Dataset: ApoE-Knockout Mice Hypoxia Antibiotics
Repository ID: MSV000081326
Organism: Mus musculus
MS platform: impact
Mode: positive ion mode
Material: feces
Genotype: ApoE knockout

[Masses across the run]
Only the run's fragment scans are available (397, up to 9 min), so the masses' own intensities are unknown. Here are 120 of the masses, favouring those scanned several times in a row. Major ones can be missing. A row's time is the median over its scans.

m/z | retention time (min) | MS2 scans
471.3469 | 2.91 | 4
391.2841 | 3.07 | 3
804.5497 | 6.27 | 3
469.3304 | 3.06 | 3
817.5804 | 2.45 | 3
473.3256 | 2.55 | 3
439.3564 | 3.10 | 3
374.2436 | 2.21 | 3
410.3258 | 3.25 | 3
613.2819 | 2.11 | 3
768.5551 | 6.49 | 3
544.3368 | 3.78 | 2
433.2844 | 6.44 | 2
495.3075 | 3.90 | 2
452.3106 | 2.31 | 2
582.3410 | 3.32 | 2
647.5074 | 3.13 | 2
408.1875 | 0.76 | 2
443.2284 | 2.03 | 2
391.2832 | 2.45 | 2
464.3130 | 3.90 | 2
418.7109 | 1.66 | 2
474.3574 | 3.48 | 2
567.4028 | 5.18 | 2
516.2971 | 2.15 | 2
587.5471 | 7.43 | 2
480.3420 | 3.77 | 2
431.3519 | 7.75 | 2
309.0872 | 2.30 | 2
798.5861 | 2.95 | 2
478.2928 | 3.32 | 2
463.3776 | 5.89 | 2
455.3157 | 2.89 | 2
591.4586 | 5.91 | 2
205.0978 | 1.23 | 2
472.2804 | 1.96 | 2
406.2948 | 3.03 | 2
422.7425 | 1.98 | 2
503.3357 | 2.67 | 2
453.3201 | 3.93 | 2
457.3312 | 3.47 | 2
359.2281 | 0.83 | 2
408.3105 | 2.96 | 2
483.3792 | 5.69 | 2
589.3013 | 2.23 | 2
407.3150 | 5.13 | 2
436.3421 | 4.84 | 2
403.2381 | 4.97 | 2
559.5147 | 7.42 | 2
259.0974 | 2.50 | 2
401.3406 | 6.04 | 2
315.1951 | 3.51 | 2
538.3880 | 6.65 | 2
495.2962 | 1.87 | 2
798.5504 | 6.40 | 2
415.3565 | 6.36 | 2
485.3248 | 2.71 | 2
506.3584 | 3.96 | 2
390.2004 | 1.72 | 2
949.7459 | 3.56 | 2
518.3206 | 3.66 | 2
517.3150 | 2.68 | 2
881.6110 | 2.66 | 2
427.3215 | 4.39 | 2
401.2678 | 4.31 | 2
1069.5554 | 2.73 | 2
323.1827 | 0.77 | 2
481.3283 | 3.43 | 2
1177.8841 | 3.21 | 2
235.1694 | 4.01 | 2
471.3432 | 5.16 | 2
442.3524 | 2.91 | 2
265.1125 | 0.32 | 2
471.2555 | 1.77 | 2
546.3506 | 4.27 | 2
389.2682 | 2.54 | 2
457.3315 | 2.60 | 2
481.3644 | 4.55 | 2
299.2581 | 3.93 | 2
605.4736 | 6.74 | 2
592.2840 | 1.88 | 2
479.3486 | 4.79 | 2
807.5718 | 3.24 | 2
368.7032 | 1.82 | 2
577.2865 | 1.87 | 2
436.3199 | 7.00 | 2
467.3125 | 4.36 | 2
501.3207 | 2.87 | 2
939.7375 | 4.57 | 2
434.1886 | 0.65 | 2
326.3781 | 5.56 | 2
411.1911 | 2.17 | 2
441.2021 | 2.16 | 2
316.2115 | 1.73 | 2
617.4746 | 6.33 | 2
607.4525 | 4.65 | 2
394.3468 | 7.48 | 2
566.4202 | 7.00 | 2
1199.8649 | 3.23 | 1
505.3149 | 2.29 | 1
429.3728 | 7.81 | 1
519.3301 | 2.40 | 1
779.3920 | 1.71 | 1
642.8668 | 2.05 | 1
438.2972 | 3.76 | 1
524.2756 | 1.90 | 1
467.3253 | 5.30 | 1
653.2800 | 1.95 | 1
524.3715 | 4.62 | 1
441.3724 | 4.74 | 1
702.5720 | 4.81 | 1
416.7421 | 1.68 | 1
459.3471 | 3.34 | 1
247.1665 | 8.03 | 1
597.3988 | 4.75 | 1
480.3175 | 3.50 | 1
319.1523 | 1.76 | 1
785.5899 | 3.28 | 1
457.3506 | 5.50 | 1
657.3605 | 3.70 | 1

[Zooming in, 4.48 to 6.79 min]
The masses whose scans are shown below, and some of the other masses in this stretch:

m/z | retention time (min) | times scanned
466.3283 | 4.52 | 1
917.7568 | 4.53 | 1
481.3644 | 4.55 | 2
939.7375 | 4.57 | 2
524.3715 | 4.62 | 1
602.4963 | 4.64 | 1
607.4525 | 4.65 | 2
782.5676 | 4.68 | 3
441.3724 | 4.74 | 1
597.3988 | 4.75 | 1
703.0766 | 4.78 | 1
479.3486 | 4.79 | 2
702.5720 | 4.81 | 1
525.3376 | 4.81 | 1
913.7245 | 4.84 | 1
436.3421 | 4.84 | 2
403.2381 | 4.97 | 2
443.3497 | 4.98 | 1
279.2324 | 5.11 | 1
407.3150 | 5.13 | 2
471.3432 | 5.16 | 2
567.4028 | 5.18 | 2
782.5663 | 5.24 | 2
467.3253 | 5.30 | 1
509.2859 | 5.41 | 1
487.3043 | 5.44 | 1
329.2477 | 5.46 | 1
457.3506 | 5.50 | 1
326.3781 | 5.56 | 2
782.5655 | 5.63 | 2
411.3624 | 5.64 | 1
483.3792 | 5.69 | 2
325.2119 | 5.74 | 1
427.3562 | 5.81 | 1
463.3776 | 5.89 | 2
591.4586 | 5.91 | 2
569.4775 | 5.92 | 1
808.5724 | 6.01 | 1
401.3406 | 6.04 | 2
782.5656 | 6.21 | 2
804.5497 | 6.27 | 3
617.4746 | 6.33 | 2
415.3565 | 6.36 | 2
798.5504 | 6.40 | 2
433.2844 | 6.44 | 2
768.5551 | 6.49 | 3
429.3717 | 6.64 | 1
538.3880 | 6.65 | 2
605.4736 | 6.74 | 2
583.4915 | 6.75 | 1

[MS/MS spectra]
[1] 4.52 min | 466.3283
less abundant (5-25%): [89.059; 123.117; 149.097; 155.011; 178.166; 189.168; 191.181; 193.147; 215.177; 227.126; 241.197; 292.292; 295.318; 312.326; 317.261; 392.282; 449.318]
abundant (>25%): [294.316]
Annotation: Ion formula probably C23H49NO6P+. Confidence 0.80. Class: Glycerophospholipids.
Peaks:
123.117 C9H15+
149.097 C10H13O+
191.181 C14H23+
241.197 C18H25+
294.316 C20H40N+ (C3H9O6P lost)
312.326 C20H42NO+ (C3H7O5P lost)

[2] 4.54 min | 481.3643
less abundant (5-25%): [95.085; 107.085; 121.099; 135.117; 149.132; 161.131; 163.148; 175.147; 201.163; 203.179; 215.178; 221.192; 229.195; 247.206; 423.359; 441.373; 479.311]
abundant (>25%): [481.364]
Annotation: C30H50NaO3+; most likely C30H50O3 as [M+Na]+. No structure assigned. Confidence 0.89.
Ranked candidates for C30H50O3 [M+Na]+:
soyasapogenol B, CC1(C)CC(O)C2(C)CCC3(C)C(=CCC4C5(C)CCC(O)C(C)(CO)C5CCC43C)C2C1: 8%
ocotillone, CC(C)(O)C1CCC(C)(C2CCC3(C)C2CCC2C4(C)CCC(=O)C(C)(C)C4CCC23C)O1: 4%
not listed: 88%
Peaks:
135.117 C10H15+
221.192 C15H25O+
481.364 precursor

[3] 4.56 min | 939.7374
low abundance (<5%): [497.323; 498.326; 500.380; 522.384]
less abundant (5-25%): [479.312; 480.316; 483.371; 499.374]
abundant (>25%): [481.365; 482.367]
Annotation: Comes out with scan 2, and the two masses fit one molecule, C30H50O3, as [M+Na]+ there and [2M+Na]+ here. The ion is then C60H100NaO6+.

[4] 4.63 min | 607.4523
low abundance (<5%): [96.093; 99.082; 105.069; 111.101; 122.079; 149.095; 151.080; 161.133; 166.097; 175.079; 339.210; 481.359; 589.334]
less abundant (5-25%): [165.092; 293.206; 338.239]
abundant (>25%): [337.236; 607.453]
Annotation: Ion formula probably C34H64NaO7+.
Peaks:
99.082 C6H11O+
161.133 C12H17+
165.092 C10H13O2+
293.206 C16H30NaO3+
481.359 C28H49O6+
607.453 precursor

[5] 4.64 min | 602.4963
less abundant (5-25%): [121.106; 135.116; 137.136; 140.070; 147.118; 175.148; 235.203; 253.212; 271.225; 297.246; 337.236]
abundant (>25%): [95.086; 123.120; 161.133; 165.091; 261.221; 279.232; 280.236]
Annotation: Ion formula probably C34H68NO7+. Another ion of the same compound would help confirm this. Confidence 0.74.
Peaks:
95.086 C7H11+
135.116 C10H15+
147.118 C11H15+
161.133 C12H17+
165.091 C10H13O2+
175.148 C13H19+
261.221 C18H29O+
271.225 C16H31O3+
279.232 C18H31O2+

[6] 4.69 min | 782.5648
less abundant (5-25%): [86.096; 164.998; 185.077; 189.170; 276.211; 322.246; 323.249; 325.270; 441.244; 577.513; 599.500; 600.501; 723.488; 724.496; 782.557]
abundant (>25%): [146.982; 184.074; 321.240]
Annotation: C44H81NO8P+; most likely C44H80NO8P as [M+H]+. No structure assigned. Confidence 0.73. Class: Glycerophospholipids.
Peaks:
86.096 C5H12N+
321.240 C20H33O3+
441.244 C23H38O6P+
600.501 C38H66NO4+ (C6H15O4P lost)
724.496 C40H71NO8P+ (C4H10 lost)

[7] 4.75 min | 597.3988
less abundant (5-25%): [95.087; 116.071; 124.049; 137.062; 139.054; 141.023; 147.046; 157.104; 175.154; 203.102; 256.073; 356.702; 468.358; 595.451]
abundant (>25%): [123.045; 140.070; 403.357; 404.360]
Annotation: Precursor loses C5H7NO3 to 468.358. By mass alone: 116.071 C5H10NO2+, 95.087 C7H11+. No confident formula. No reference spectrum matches.

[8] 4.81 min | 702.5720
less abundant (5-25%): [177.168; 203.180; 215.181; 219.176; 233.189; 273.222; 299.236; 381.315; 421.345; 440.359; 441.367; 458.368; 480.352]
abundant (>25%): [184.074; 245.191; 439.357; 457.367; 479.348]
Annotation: No confident formula. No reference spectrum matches.

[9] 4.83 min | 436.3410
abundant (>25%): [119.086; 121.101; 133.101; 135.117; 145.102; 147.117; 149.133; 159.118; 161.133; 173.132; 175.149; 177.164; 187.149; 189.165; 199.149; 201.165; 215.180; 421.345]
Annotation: Composition C26H46NO4+; not identified further. Confidence 1.00.
Peaks:
119.086 C9H11+
121.101 C9H13+
133.101 C10H13+
135.117 C10H15+
145.102 C11H13+
147.117 C11H15+
149.133 C11H17+
159.118 C12H15+
161.133 C12H17+
173.132 C13H17+
175.149 C13H19+
177.164 C13H21+
187.149 C14H19+
189.165 C14H21+
199.149 C15H19+
201.165 C15H21+
215.180 C16H23+

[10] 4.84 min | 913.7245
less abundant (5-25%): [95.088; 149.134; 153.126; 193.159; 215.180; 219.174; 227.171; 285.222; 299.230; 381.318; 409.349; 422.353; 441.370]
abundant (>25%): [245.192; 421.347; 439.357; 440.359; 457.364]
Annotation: Composition C60H97O6+; not identified further. Confidence 0.93.
Peaks:
149.134 C11H17+
193.159 C13H21O+
215.180 C16H23+
219.174 C15H23O+
245.192 C17H25O+
285.222 C20H29O+
381.318 C27H41O+
409.349 C29H45O+
421.347 C30H45O+
439.357 C30H47O2+
441.370 C30H49O2+
457.364 C30H49O3+

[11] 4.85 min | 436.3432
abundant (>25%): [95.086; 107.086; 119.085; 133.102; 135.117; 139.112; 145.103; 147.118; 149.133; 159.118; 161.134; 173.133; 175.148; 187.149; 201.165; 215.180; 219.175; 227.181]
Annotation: Composition C26H46NO4+; not identified further. Confidence 1.00.
Peaks:
95.086 C7H11+
107.086 C8H11+
119.085 C9H11+
133.102 C10H13+
135.117 C10H15+
139.112 C9H15O+
145.103 C11H13+
147.118 C11H15+
149.133 C11H17+
159.118 C12H15+
161.134 C12H17+
173.133 C13H17+
175.148 C13H19+
187.149 C14H19+
201.165 C15H21+
215.180 C16H23+
219.175 C15H23O+
227.181 C17H23+

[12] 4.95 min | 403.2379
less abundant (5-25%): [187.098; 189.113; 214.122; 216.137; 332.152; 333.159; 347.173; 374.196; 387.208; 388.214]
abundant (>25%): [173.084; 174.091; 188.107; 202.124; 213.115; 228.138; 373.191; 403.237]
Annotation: Precursor loses C4H8 to 347.173. Ranked ion formulas (unconfirmed): C26H31N2O2+, score 0.57. If C26H31N2O2+: fragments: 387.208 C25H27N2O2+, 373.191 C24H25N2O2+, 347.173 C22H23N2O2+, 333.159 C21H21N2O2+, 228.138 C15H18NO+, 216.137 C14H18NO+, 214.122 C14H16NO+, 202.124 C13H16NO+, 188.107 C12H14NO+, 174.091 C11H12NO+. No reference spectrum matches.

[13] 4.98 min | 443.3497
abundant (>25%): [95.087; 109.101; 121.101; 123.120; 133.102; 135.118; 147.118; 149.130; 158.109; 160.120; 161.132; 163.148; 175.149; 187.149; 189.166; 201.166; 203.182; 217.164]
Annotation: Composition C29H47O3+; not identified further. A better scan would help confirm this. Confidence 0.95.
Peaks:
95.087 C7H11+
109.101 C8H13+
121.101 C9H13+
133.102 C10H13+
135.118 C10H15+
147.118 C11H15+
161.132 C12H17+
163.148 C12H19+
175.149 C13H19+
187.149 C14H19+
189.166 C14H21+
201.166 C15H21+
203.182 C15H23+

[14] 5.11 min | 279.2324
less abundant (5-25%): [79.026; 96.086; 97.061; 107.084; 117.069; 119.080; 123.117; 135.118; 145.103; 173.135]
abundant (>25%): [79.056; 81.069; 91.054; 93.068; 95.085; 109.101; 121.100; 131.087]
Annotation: Tentatively the lipid FA 18:3 (C18H30O2, [M+H]+). Confidence 0.70.
Peaks:
79.056 C6H7+
81.069 C6H9+ (C12H22O2 lost)
91.054 C7H7+ (C11H24O2 lost)
95.085 C7H11+ (C11H20O2 lost)
109.101 C8H13+ (C10H18O2 lost)
117.069 C9H9+
121.100 C9H13+ (C9H18O2 lost)
123.117 C9H15+ (C9H16O2 lost)
131.087 C10H11+
135.118 C10H15+ (C8H16O2 lost)
145.103 C11H13+

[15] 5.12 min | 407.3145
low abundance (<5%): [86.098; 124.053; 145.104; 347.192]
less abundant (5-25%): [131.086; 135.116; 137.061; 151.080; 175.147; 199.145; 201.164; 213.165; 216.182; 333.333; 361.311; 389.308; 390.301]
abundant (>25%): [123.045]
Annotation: Composition C25H43O4+; not identified further. Confidence 0.96.
Peaks:
123.045 C7H7O2+
131.086 C10H11+
135.116 C10H15+
137.061 C8H9O2+
175.147 C13H19+
201.164 C15H21+
213.165 C16H21+
361.311 C24H41O2+ (CH2O2 lost)
389.308 C25H41O3+ (H2O lost)

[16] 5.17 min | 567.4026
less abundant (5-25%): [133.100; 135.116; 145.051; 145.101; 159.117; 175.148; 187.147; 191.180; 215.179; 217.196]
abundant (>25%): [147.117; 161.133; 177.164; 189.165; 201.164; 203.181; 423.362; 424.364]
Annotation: Ion formula probably C36H55O5+. Confidence 0.84. Class: Prenol lipids.
Peaks:
133.100 C10H13+
135.116 C10H15+
145.051 C6H9O4+
145.101 C11H13+
147.117 C11H15+
159.117 C12H15+
161.133 C12H17+
175.148 C13H19+
177.164 C13H21+
187.147 C14H19+
189.165 C14H21+
191.180 C14H23+
201.164 C15H21+
203.181 C15H23+
215.179 C16H23+
217.196 C16H25+
423.362 C30H47O+ (C6H8O4 lost)

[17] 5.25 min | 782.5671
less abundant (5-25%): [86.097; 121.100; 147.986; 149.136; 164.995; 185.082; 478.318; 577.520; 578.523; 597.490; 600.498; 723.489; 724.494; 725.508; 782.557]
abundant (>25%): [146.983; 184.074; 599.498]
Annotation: Composition C42H82NNaO8P+; not identified further. Confidence 1.00. Class: Glycerophospholipids.
Peaks:
86.097 C5H12N+
185.082 C9H13O4+
600.498 C36H67NNaO4+ (C6H15O4P lost)
723.489 C39H73NaO8P+ (C3H9N lost)
725.508 C39H75NaO8P+ (C3H7N lost)

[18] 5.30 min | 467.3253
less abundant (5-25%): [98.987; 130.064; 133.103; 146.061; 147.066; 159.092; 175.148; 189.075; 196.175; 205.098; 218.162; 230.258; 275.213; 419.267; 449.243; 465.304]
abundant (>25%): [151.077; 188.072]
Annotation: Probably FA 18:2 amide of tryptophan, C29H42N2O3, as [M+H]+. Confidence 0.76.
Peaks:
130.064 C9H8N+
133.103 C10H13+
146.061 C9H8NO+
151.077 C9H11O2+
159.092 C10H11N2+
175.148 C13H19+
188.072 C11H10NO2+
205.098 C11H13N2O2+
275.213 C17H27N2O+ (C12H16O2 lost)
419.267 C27H35N2O2+

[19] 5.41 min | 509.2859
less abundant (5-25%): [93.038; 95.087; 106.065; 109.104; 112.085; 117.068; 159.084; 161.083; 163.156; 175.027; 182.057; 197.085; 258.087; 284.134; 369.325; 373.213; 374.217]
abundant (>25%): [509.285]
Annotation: Ion formula probably C29H42NaO6+. A better scan would help confirm this.

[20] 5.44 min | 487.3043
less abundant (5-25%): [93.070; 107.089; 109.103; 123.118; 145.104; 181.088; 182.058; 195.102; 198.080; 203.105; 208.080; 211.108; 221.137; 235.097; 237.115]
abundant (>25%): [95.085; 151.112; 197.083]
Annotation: Composition C29H43O6+; not identified further. A better scan would help confirm this. Confidence 0.93.
Peaks:
93.070 C7H9+
95.085 C7H11+
109.103 C8H13+
123.118 C9H15+
151.112 C10H15O+
181.088 C10H13O3+
195.102 C11H15O3+
197.083 C10H13O4+
203.105 C13H15O2+
235.097 C13H15O4+
237.115 C13H17O4+

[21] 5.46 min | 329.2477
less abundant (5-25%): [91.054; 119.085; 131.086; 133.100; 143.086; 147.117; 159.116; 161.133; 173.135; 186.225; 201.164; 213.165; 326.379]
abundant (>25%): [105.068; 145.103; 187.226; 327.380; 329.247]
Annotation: Composition C22H33O2+; not identified further. Confidence 0.96.
Peaks:
91.054 C7H7+
119.085 C9H11+
131.086 C10H11+ (C12H22O2 lost)
133.100 C10H13+ (C12H20O2 lost)
143.086 C11H11+ (C11H22O2 lost)
145.103 C11H13+ (C11H20O2 lost)
147.117 C11H15+ (C11H18O2 lost)
159.116 C12H15+ (C10H18O2 lost)
161.133 C12H17+ (C10H16O2 lost)
201.164 C15H21+ (C7H12O2 lost)
213.165 C16H21+ (C6H12O2 lost)
329.247 precursor

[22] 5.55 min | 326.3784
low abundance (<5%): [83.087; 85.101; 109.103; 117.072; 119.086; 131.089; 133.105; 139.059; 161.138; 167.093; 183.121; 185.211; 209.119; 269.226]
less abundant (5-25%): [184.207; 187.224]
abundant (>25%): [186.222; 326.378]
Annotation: [M]+ of C22H48N; a weak lead is Didecyl-dimethylammonium, CCCCCCCCCC[N+](C)(C)CCCCCCCCCC or something close to it. Confidence 0.58. Class: Organonitrogen compounds.
Peaks:
83.087 C6H11+
85.101 C6H13+
184.207 C12H26N+ (C10H22 lost)
186.222 C12H28N+ (C10H20 lost)
326.378 precursor

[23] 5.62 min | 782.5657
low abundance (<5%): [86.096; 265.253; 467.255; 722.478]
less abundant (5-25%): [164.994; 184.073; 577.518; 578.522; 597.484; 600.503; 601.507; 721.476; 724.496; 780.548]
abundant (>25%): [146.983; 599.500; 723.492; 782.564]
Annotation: C42H82NNaO8P+; most likely C42H82NO8P as [M+Na]+. No structure assigned. Confidence 0.95. Class: Glycerophospholipids.
Peaks:
86.096 C5H12N+
723.492 C39H73NaO8P+ (C3H9N lost)
782.564 precursor

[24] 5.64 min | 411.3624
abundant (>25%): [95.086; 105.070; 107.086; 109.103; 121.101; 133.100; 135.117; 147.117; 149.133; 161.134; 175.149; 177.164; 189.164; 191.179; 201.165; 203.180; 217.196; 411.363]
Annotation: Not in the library, but it fragments like Soyaspongenol C (CC1(C)C=CC2(C)CCC3(C)C(=CCC4C5(C)CCC(O)C(C)(CO)C5CCC43C)C2C1) offset by -30.0106 = -CH2O. 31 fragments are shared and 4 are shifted. Formula C29H46O, [M+H]+. The link is tentative.
Peaks:
95.086 C7H11+
105.070 C8H9+
107.086 C8H11+
109.103 C8H13+
121.101 C9H13+
133.100 C10H13+
135.117 C10H15+
147.117 C11H15+
149.133 C11H17+
161.134 C12H17+
175.149 C13H19+
177.164 C13H21+
189.164 C14H21+
191.179 C14H23+
201.165 C15H21+
203.180 C15H23+
217.196 C16H25+ (C13H22O lost)
411.363 precursor

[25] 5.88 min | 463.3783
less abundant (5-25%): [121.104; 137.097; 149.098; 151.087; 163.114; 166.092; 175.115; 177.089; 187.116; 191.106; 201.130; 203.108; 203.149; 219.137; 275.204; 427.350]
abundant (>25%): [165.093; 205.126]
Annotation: C29H51O4+; most likely C29H50O4 as [M+H]+. No structure assigned. Confidence 0.92. Class: Prenol lipids.
Ranked candidates for C29H50O4 [M+H]+:
Cc1c(C)c2c(c(C)c1O)CCC(C)(CCCC(C)CCCC(C)(O)CCCC(C)(C)O)O2: 22%
Cc1c(C)c2c(c(C)c1O)CCC(C)(CCCC(C)CC(O)CC(C)CCCC(C)(C)O)O2: 5%
CC1=C(C)C(=O)C(CCC(C)(O)CCCC(C)CCCC(C)CCCC(C)CO)=C(C)C1=O: 4%
not listed: 69%
Peaks:
137.097 C9H13O+
149.098 C10H13O+
163.114 C11H15O+
165.093 C10H13O2+
191.106 C12H15O2+
201.130 C14H17O+
203.108 C13H15O2+
219.137 C14H19O2+
275.204 C18H27O2+ (C11H24O2 lost)

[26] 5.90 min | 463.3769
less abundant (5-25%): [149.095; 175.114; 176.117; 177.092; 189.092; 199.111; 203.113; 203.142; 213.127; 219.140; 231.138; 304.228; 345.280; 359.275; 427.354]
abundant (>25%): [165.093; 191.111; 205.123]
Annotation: Ion formula probably C29H51O4+. Confidence 0.54.
Peaks:
149.095 C10H13O+
165.093 C10H13O2+
177.092 C11H13O2+
189.092 C12H13O2+
199.111 C14H15O+
203.142 C14H19O+
205.123 C13H17O2+
213.127 C15H17O+
219.140 C14H19O2+
231.138 C15H19O2+
345.280 C23H37O2+ (C6H14O2 lost)
427.354 C29H47O2+ (2 H2O lost)

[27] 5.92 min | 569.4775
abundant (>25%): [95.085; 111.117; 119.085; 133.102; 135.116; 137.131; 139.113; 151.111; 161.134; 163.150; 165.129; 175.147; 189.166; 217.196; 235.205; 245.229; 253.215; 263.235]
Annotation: By mass alone: 163.150 C12H19+, 111.117 C8H15+. No confident formula. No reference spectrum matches.

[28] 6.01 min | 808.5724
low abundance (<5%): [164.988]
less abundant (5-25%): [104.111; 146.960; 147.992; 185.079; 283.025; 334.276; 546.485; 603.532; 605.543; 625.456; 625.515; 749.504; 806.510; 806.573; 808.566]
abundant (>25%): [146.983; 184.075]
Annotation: C42H83NO11P+; most likely C42H82NO11P as [M+H]+. No structure assigned. Confidence 0.76. Class: Glycerophospholipids.
Ranked candidates:
CCCCCCCCCCCCCCCC(=O)OCC(COP(=O)([O-])OCC[N+](C)(C)C)OC(=O)CCCCCCCC1OOC(CCCCCCCC)O1 as [M+H]+: 44%
CCCCCCCCCCCCCCCC(=O)OCC(COP(=O)(O)OCC[N+](C)(C)C)OC(=O)CCCCCCCC1OOOC1CCCCCCCC as [M]+: 11%
not listed: 45%
Peaks:
146.983 C4H4O4P+
334.276 C21H36NO2+
546.485 C35H64NO3+
749.504 C39H74O11P+ (C3H9N lost)
808.566 precursor

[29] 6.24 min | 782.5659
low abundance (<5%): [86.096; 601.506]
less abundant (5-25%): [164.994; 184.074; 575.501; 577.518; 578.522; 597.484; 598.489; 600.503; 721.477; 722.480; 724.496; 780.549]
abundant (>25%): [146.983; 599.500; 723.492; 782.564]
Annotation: C42H82NNaO8P+; most likely C42H82NO8P as [M+Na]+. No structure assigned. Confidence 0.94. Class: Glycerophospholipids.
Peaks:
86.096 C5H12N+
723.492 C39H73NaO8P+ (C3H9N lost)
782.564 precursor

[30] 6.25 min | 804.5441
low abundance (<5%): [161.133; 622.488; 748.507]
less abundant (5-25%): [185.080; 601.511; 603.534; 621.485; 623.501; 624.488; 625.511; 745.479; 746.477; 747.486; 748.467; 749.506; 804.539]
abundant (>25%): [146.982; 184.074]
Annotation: Tentatively the lipid PC 38:7 (C46H78NO8P, [M+H]+). A better scan would help confirm this. Confidence 0.70.
Peaks:
184.074 C5H15NO4P+
185.080 C9H13O4+
745.479 C43H70O8P+ (C3H9N lost)
746.477 C42H69NO8P+ (C4H10 lost)
749.506 C43H74O8P+ (C3H5N lost)

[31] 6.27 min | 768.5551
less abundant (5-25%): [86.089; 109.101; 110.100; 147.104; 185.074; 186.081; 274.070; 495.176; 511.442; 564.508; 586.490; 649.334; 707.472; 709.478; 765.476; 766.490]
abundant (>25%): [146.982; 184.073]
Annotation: Ion formula probably C43H79NO8P+.
Peaks:
109.101 C8H13+
184.073 C5H15NO4P+
564.508 C32H71NO4P+
709.478 C40H70O8P+ (C3H9N lost)

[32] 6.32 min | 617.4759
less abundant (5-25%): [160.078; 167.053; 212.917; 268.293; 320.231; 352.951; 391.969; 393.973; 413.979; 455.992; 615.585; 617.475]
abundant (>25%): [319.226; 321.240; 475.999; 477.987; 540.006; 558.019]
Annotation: Ion formula probably C36H66NaO6+. A better scan would help confirm this. Much of the strong signal is not assigned to this ion.

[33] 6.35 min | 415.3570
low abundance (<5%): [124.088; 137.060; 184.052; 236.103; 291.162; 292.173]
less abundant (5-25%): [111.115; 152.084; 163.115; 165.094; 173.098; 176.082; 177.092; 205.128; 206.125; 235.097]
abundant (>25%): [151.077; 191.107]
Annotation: Ion formula probably C28H47O2+. Confidence 0.87. Class: Prenol lipids.
Ranked candidates for C28H46O2 [M+H]+:
CC(C)=CCCC(C)CCCC(C)CCCC1(C)CCc2cc(O)c(C)c(C)c2O1: 28%
CC(C)=CCCC(C)CCCC(C)CCCC1(C)CCc2c(C)c(O)cc(C)c2O1: 13%
not listed: 59%
Peaks:
111.115 C8H15+
137.060 C8H9O2+
151.077 C9H11O2+
173.098 C12H13O+
177.092 C11H13O2+
191.107 C12H15O2+

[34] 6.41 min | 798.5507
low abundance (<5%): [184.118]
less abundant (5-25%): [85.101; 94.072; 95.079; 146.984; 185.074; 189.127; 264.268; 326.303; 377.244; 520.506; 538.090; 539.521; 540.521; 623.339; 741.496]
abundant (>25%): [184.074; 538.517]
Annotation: Ion formula probably C40H81NO12P+. A better scan would help confirm this. Confidence 0.58.
Peaks:
85.101 C6H13+
146.984 C4H4O4P+
184.074 C5H15NO4P+
189.127 C13H17O+
264.268 C18H34N+
326.303 C20H40NO2+
741.496 C37H74O12P+ (C3H7N lost)

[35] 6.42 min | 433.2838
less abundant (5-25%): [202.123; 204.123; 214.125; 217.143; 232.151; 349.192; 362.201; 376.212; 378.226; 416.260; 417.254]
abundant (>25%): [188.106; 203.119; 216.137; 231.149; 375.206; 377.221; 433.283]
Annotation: [M+H]+ of C28H36N2O2, probably CCOc1ccc2c(c1)C(C)=CC(C)(C)N2c1cc(OCC)cc2c1NC(C)(C)C=C2C. Confidence 0.71. Class: Quinolines and derivatives.
Ranked candidates for C28H36N2O2 [M+H]+:
CCOc1ccc2c(c1)C(C)=CC(C)(C)N2c1cc(OCC)cc2c1NC(C)(C)C=C2C: 71%
not listed: 29%
Peaks:
188.106 C12H14NO+
202.123 C13H16NO+
203.119 C12H15N2O+
214.125 C14H16NO+
216.137 C14H18NO+
231.149 C14H19N2O+
349.192 C22H25N2O2+ (C6H12 lost)
375.206 C24H27N2O2+ (C4H10 lost)
377.221 C24H29N2O2+ (C4H8 lost)
416.260 C28H34NO2+ (NH3 lost)
417.254 C27H33N2O2+ (CH4 lost)
433.283 precursor

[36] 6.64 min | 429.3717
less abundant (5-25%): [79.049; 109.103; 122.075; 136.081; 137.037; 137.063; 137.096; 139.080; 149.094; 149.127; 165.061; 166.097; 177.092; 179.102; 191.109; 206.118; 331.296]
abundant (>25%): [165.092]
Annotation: C29H49O2+; most likely C29H48O2 as [M+H]+. No structure assigned. Confidence 0.76. Class: Prenol lipids.
Ranked candidates for C29H48O2 [M+H]+:
Cc1c(C)c2c(c(C)c1O)CCC(C)(C=CCC(C)CCCC(C)CCCC(C)C)O2: 19%
Cc1c(C)c2c(c(C)c1O)CCC(C)(CCCC(C)CCCC(C)CCC1CC1C)O2: 5%
C=C(C)C(CCC(C)CCCC(C)C)CCC1(C)CCc2c(C)c(O)c(C)c(C)c2O1: 4%
CCCCCCCCCCCCCC=CCC1(C)CCc2c(C)c(O)c(C)c(C)c2O1: 3%
not listed: 69%
Peaks:
109.103 C8H13+
137.096 C9H13O+
165.092 C10H13O2+
177.092 C11H13O2+
191.109 C12H15O2+

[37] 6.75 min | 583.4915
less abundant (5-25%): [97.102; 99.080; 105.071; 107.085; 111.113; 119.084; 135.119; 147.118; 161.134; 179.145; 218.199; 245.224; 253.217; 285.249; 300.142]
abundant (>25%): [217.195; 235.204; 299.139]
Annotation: By mass alone: 135.119 C10H15+, 97.102 C7H13+. No confident formula. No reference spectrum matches.

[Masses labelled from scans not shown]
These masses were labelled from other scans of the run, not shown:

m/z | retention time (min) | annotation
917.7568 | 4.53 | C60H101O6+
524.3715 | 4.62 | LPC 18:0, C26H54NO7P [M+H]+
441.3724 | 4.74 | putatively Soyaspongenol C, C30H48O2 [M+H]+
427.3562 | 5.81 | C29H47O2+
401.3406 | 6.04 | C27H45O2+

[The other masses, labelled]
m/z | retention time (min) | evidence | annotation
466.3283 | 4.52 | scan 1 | tentatively C23H49NO6P+
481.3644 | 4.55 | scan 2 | probably C30H50O3 [M+Na]+
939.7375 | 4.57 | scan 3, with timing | probably [2M+Na]+ of the molecule that gives 481.3644 (C30H50O3)
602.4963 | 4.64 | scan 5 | tentatively C34H68NO7+
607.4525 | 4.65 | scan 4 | tentatively C34H64NaO7+
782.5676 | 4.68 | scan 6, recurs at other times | probably C44H80NO8P [M+H]+ (perhaps background, or a peak's tail)
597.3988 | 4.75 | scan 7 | unlabelled
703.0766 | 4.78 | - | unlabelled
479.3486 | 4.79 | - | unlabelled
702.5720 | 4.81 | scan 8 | unlabelled
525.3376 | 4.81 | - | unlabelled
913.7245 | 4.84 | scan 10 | C60H97O6+
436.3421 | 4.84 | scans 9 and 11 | C26H46NO4+
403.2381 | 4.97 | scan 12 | unlabelled
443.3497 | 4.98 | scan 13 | probably C29H47O3+
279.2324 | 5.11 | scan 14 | tentatively FA 18:3, C18H30O2 [M+H]+
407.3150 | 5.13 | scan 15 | C25H43O4+
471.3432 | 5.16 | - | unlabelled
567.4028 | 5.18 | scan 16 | tentatively C36H55O5+
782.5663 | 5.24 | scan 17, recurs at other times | C42H82NNaO8P+ (perhaps background, or a peak's tail)
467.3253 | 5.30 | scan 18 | likely FA 18:2 amide of tryptophan, C29H42N2O3 [M+H]+
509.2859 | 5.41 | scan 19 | tentatively C29H42NaO6+
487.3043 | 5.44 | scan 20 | probably C29H43O6+
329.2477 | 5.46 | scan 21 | C22H33O2+
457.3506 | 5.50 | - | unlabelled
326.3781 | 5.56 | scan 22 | tentatively Didecyl-dimethylammonium or an isomer, C22H48N [M]+, usually a lab contaminant
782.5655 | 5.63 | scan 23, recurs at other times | probably C42H82NO8P [M+Na]+ (perhaps background, or a peak's tail)
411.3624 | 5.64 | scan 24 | probably C29H46O [M+H]+
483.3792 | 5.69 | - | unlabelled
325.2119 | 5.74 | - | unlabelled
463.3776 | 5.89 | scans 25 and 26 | probably C29H50O4 [M+H]+
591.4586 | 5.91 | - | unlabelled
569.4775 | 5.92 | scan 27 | unlabelled
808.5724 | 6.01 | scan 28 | probably C42H82NO11P [M+H]+
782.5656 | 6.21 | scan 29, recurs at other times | probably C42H82NO8P [M+Na]+ (perhaps background, or a peak's tail)
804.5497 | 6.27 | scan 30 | tentatively PC 38:7, C46H78NO8P [M+H]+
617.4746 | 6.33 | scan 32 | tentatively C36H66NaO6+ (the spectrum may be mixed)
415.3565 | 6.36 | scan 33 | tentatively C28H47O2+
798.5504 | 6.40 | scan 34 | tentatively C40H81NO12P+
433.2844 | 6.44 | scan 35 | likely CCOc1ccc2c(c1)C(C)=CC(C)(C)N2c1cc(OCC)cc2c1NC(C)(C)C=C2C, C28H36N2O2 [M+H]+, usually a lab contaminant
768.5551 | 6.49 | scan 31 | tentatively C43H79NO8P+
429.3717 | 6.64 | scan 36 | probably C29H48O2 [M+H]+
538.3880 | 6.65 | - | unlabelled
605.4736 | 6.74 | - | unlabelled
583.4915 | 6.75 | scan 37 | unlabelled

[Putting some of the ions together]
- At 4.55 min, 2 masses probably come from one molecule, C30H50O3: 481.3644 [M+Na]+ and 939.7375 [2M+Na]+.